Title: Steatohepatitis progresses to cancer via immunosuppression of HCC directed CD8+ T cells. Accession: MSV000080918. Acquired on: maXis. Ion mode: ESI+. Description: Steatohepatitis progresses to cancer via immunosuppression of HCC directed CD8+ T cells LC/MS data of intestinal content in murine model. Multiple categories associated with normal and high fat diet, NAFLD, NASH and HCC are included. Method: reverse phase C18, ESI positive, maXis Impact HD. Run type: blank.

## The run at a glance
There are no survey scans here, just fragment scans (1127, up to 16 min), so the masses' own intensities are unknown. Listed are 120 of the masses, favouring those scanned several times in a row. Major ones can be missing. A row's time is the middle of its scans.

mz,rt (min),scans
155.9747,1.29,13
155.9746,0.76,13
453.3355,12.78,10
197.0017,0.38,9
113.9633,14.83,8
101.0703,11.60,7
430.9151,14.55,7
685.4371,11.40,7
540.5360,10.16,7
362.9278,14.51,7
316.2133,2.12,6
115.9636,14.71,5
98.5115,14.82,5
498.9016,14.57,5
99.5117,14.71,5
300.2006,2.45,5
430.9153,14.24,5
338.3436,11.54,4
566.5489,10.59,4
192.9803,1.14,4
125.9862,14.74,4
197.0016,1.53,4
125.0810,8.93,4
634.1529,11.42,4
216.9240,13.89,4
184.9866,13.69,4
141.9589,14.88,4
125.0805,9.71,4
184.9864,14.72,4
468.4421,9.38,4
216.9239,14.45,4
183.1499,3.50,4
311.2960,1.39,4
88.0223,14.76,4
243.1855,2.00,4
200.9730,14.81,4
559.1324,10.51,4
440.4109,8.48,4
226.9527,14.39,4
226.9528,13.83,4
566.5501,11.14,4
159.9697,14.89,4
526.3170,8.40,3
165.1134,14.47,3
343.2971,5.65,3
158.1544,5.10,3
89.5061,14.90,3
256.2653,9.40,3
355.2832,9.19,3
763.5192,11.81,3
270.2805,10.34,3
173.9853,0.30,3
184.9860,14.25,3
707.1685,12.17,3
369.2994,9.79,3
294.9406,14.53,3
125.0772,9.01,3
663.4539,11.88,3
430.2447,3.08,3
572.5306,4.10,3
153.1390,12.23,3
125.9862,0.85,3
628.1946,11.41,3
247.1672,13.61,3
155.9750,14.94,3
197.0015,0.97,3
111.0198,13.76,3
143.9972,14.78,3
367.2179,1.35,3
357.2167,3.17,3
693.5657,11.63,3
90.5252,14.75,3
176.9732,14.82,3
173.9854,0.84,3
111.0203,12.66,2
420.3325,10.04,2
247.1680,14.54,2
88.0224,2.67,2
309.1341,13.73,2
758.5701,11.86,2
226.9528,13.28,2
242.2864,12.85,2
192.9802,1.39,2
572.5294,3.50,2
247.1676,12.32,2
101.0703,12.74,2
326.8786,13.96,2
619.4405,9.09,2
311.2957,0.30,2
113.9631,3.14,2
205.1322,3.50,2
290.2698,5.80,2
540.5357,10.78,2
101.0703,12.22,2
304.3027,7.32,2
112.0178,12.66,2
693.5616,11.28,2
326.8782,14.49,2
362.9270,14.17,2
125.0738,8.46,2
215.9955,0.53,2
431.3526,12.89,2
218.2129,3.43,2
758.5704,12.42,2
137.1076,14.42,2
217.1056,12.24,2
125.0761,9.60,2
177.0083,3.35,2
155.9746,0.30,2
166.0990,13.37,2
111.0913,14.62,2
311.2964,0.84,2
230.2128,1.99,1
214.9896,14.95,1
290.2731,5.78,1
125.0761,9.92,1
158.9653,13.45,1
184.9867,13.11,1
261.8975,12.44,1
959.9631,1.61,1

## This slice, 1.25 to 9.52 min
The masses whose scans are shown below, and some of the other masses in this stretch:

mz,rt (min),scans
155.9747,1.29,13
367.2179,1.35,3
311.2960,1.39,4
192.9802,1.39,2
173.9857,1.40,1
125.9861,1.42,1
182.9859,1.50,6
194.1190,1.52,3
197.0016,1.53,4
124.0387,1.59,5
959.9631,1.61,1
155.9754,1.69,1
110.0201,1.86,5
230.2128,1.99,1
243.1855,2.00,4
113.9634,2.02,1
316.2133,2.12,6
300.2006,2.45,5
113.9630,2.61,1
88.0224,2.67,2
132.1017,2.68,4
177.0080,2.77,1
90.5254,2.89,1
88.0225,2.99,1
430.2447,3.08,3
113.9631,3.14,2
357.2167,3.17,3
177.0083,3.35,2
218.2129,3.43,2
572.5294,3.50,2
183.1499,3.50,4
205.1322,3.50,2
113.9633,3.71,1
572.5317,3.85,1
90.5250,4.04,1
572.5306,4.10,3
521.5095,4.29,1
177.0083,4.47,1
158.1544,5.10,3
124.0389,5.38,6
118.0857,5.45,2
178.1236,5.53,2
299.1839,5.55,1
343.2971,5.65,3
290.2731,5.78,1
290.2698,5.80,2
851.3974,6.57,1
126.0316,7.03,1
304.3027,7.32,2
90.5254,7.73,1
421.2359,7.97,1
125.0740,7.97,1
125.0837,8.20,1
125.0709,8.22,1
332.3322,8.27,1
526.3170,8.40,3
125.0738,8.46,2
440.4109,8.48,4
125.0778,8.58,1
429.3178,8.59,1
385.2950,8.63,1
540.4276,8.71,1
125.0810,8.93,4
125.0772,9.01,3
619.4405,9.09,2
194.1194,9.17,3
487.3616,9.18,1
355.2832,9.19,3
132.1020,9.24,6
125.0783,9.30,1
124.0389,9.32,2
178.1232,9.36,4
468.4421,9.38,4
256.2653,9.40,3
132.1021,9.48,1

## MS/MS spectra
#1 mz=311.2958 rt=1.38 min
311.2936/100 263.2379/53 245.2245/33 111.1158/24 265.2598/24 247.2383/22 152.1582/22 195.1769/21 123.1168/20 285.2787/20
A weak lead: FA 18:1 ethyl ester, C20H38O2, [M+H]+.

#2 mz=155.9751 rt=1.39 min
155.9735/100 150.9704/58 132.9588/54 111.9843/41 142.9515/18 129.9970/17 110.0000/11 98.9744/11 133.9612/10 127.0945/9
Likely inorganic or metal-containing ion.

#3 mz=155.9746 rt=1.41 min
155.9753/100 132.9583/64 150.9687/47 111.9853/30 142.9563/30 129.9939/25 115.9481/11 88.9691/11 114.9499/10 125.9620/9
Likely inorganic or metal-containing ion.

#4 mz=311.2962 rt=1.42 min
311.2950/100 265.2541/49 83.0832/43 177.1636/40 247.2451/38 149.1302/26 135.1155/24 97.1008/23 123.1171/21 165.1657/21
Likely formula C20H38O2 ([M+H]+, ion C20H39O2+).

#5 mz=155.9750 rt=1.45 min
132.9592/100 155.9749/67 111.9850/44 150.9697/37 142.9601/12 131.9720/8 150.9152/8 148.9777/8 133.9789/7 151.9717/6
Likely inorganic or metal-containing ion.

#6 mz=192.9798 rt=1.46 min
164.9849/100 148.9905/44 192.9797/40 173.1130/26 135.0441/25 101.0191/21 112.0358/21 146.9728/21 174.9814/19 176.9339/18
Precursor loses CO to 164.9849, CO2 to 148.9905, CH2O2 to 146.9728. Candidate ion formulas, none certain: C5H5O6S+, score 0.08.

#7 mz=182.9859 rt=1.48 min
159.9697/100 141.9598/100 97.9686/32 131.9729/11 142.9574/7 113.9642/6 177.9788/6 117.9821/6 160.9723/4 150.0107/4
Likely inorganic or metal-containing ion.

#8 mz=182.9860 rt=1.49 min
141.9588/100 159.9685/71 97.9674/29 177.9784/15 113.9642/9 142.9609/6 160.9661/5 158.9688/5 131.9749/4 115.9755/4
Likely inorganic or metal-containing ion.

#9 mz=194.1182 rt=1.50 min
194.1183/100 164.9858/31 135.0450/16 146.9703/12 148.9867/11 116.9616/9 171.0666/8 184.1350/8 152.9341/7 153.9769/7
Ion formula probably C11H16NO2+. A better scan would help confirm this.

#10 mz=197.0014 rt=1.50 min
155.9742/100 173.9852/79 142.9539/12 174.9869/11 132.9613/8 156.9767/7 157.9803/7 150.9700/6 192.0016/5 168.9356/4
Likely inorganic or metal-containing ion.

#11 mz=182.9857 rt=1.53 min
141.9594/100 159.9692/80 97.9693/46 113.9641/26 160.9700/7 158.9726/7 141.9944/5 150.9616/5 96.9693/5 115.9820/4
Likely inorganic or metal-containing ion.

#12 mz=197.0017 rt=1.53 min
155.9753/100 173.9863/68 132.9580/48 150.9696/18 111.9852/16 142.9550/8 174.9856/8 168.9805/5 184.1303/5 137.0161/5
Likely inorganic or metal-containing ion.

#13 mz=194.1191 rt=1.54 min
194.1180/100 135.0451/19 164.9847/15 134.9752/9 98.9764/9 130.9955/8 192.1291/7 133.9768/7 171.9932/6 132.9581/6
Ion formula probably C11H16NO2+. A better scan would help confirm this.

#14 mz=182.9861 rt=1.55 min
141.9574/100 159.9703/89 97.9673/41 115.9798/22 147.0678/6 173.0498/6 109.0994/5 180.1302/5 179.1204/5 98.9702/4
Likely inorganic or metal-containing ion.

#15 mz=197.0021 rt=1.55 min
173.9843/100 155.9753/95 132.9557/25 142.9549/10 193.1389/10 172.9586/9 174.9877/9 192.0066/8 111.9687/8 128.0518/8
Likely inorganic or metal-containing ion.

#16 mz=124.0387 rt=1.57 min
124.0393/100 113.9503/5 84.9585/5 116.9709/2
Composition C6H6NO2+; not identified further. A better scan would help confirm this.

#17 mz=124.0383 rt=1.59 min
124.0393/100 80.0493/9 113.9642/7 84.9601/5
Likely formula C6H5NO2 ([M+H]+, ion C6H6NO2+).

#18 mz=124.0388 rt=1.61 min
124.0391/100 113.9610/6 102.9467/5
Composition C6H6NO2+; not identified further. A better scan would help confirm this.

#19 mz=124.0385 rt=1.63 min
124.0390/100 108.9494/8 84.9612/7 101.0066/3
Composition C6H6NO2+; not identified further. A better scan would help confirm this.

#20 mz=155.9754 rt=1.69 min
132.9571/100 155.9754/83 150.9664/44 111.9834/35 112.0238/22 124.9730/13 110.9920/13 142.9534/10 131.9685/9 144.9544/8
Likely inorganic or metal-containing ion.

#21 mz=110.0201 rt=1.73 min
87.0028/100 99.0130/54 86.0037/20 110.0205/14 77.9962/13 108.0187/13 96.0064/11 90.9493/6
Likely inorganic or metal-containing ion. A better scan would help confirm this.

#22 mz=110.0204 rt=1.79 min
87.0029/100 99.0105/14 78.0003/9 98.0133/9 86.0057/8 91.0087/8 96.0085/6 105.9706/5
Likely inorganic or metal-containing ion. A better scan would help confirm this.

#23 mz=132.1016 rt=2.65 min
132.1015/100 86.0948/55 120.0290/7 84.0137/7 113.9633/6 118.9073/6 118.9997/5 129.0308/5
Likely formula C6H13NO2 ([M+H]+, ion C6H14NO2+). Class: Carboxylic acids and derivatives.
Annotated peaks: 86.0948 C5H12N+; 132.1015 C6H14NO2+ (precursor)
Candidates for C6H13NO2 [M+H]+, with the chance of each: Isoleucine, CCC(C)C(N)C(=O)O (0.13); Leucine, CC(C)CC(N)C(=O)O (0.05); something else (0.82)

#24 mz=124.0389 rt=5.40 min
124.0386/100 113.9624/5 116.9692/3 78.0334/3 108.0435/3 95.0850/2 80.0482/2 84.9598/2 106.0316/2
Composition C6H6NO2+; not identified further. A better scan would help confirm this.

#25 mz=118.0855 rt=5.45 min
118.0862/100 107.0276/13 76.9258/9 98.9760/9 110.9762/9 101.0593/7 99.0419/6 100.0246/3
Ion formula probably C5H12NO2+. A better scan would help confirm this.

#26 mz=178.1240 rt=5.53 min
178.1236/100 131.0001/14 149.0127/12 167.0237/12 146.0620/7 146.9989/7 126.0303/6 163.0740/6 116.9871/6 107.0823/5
Ion formula probably C11H16NO+. A better scan would help confirm this.

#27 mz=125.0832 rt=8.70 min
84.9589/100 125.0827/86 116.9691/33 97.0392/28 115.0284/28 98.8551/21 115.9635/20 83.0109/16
Ion formula probably C5H9N4+. A better scan would help confirm this.

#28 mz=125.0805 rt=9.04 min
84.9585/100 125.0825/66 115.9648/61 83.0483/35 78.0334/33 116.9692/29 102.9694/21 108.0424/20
Likely inorganic or metal-containing ion. A better scan would help confirm this.

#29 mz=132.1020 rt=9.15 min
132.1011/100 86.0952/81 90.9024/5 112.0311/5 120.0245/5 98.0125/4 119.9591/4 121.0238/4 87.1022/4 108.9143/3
Tentatively Leucine, CC(C)CC(N)C(=O)O or a related isomer (C6H13NO2, [M+H]+). A better scan would help confirm this.
Annotated peaks: 86.0952 C5H12N+; 132.1011 C6H14NO2+ (precursor)

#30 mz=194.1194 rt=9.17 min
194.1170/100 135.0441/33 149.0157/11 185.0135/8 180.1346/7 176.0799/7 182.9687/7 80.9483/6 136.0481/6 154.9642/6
Composition C11H16NO2+; not identified further. A better scan would help confirm this.

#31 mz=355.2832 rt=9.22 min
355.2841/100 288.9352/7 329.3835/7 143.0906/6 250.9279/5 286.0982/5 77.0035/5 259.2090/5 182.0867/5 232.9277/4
Composition C21H39O4+; not identified further. A better scan would help confirm this.

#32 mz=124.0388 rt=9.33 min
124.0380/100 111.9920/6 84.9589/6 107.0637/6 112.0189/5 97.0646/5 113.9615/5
Composition C6H6NO2+; not identified further. A better scan would help confirm this.

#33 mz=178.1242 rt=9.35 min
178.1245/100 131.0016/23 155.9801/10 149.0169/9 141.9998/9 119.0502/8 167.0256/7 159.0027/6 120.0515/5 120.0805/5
Composition C11H16NO+; not identified further. A better scan would help confirm this.

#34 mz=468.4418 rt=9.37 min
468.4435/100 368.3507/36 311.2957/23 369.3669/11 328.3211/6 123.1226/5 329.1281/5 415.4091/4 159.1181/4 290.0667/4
Ion formula probably C29H58NO3+.
Annotated peaks: 159.1181 C12H15+; 311.2957 C20H39O2+; 328.3211 C20H42NO2+; 368.3507 C23H46NO2+; 468.4435 C29H58NO3+ (precursor)

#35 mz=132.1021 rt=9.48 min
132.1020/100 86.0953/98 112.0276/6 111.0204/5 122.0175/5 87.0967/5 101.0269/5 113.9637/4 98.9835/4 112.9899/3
Tentatively Leucine, CC(C)CC(N)C(=O)O or a related isomer (C6H13NO2, [M+H]+). A better scan would help confirm this.
Annotated peaks: 86.0953 C5H12N+; 132.1020 C6H14NO2+ (precursor)

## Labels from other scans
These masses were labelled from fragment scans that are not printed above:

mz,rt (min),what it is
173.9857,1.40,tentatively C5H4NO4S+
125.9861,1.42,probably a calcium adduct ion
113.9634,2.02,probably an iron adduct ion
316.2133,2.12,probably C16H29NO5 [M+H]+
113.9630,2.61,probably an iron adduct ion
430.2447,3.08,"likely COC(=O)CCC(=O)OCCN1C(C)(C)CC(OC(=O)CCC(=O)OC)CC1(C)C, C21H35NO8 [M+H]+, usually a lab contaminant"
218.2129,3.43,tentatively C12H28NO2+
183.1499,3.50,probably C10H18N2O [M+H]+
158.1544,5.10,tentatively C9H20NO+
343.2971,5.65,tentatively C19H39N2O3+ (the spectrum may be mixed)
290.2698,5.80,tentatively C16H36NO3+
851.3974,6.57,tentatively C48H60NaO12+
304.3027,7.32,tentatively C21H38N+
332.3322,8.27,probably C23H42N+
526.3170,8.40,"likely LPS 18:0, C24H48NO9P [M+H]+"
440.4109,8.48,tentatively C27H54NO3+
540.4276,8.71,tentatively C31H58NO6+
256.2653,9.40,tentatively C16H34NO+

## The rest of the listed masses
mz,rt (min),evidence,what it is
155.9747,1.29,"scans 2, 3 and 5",probably an inorganic or metal-containing ion
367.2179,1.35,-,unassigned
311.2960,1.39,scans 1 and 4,"tentatively FA 18:1 ethyl ester, C20H38O2 [M+H]+"
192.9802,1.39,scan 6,unassigned
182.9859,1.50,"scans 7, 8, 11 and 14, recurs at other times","probably an inorganic or metal-containing ion (perhaps background, or a peak's tail)"
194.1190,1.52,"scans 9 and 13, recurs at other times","tentatively C11H16NO2+ (perhaps background, or a peak's tail)"
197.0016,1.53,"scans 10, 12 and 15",probably an inorganic or metal-containing ion
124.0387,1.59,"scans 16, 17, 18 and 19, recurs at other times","probably C6H5NO2 [M+H]+ (perhaps background, or a peak's tail)"
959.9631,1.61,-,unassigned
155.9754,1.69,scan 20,probably an inorganic or metal-containing ion
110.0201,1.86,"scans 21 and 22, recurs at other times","probably an inorganic or metal-containing ion (perhaps background, or a peak's tail)"
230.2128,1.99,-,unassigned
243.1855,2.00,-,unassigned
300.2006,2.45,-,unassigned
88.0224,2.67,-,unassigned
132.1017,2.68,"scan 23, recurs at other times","probably C6H13NO2 [M+H]+ (perhaps background, or a peak's tail)"
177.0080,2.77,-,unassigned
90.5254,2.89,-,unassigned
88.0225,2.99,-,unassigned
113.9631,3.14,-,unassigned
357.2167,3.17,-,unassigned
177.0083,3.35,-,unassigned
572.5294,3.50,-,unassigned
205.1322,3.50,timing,probably [M+Na]+ of the molecule that gives 183.1499 (C10H18N2O)
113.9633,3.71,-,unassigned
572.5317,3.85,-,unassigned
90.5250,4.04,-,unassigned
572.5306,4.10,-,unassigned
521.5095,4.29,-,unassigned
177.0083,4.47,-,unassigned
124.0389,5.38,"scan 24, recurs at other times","probably C6H6NO2+ (perhaps background, or a peak's tail)"
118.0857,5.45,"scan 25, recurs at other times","tentatively C5H12NO2+ (perhaps background, or a peak's tail)"
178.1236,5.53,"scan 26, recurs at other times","tentatively C11H16NO+ (perhaps background, or a peak's tail)"
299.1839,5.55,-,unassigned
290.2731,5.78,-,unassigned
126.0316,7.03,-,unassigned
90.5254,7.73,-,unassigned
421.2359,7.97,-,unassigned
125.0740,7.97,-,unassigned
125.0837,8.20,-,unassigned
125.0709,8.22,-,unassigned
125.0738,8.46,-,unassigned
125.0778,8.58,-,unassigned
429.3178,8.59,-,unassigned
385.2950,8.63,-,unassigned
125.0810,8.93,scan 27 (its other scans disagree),tentatively C5H9N4+
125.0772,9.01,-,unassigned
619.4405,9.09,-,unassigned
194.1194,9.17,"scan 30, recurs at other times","probably C11H16NO2+ (perhaps background, or a peak's tail)"
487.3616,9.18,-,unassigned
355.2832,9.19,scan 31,probably C21H39O4+
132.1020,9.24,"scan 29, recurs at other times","tentatively Leucine or an isomer, C6H13NO2 [M+H]+ (perhaps background, or a peak's tail)"
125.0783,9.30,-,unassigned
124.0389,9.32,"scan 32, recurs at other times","probably C6H6NO2+ (perhaps background, or a peak's tail)"
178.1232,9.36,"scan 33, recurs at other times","probably C11H16NO+ (perhaps background, or a peak's tail)"
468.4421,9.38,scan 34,tentatively C29H58NO3+
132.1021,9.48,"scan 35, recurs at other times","tentatively Leucine or an isomer, C6H13NO2 [M+H]+ (perhaps background, or a peak's tail)"

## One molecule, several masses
- At 3.50 min, 2 masses probably come from one molecule, C10H18N2O: 183.1499 [M+H]+ and 205.1322 [M+Na]+.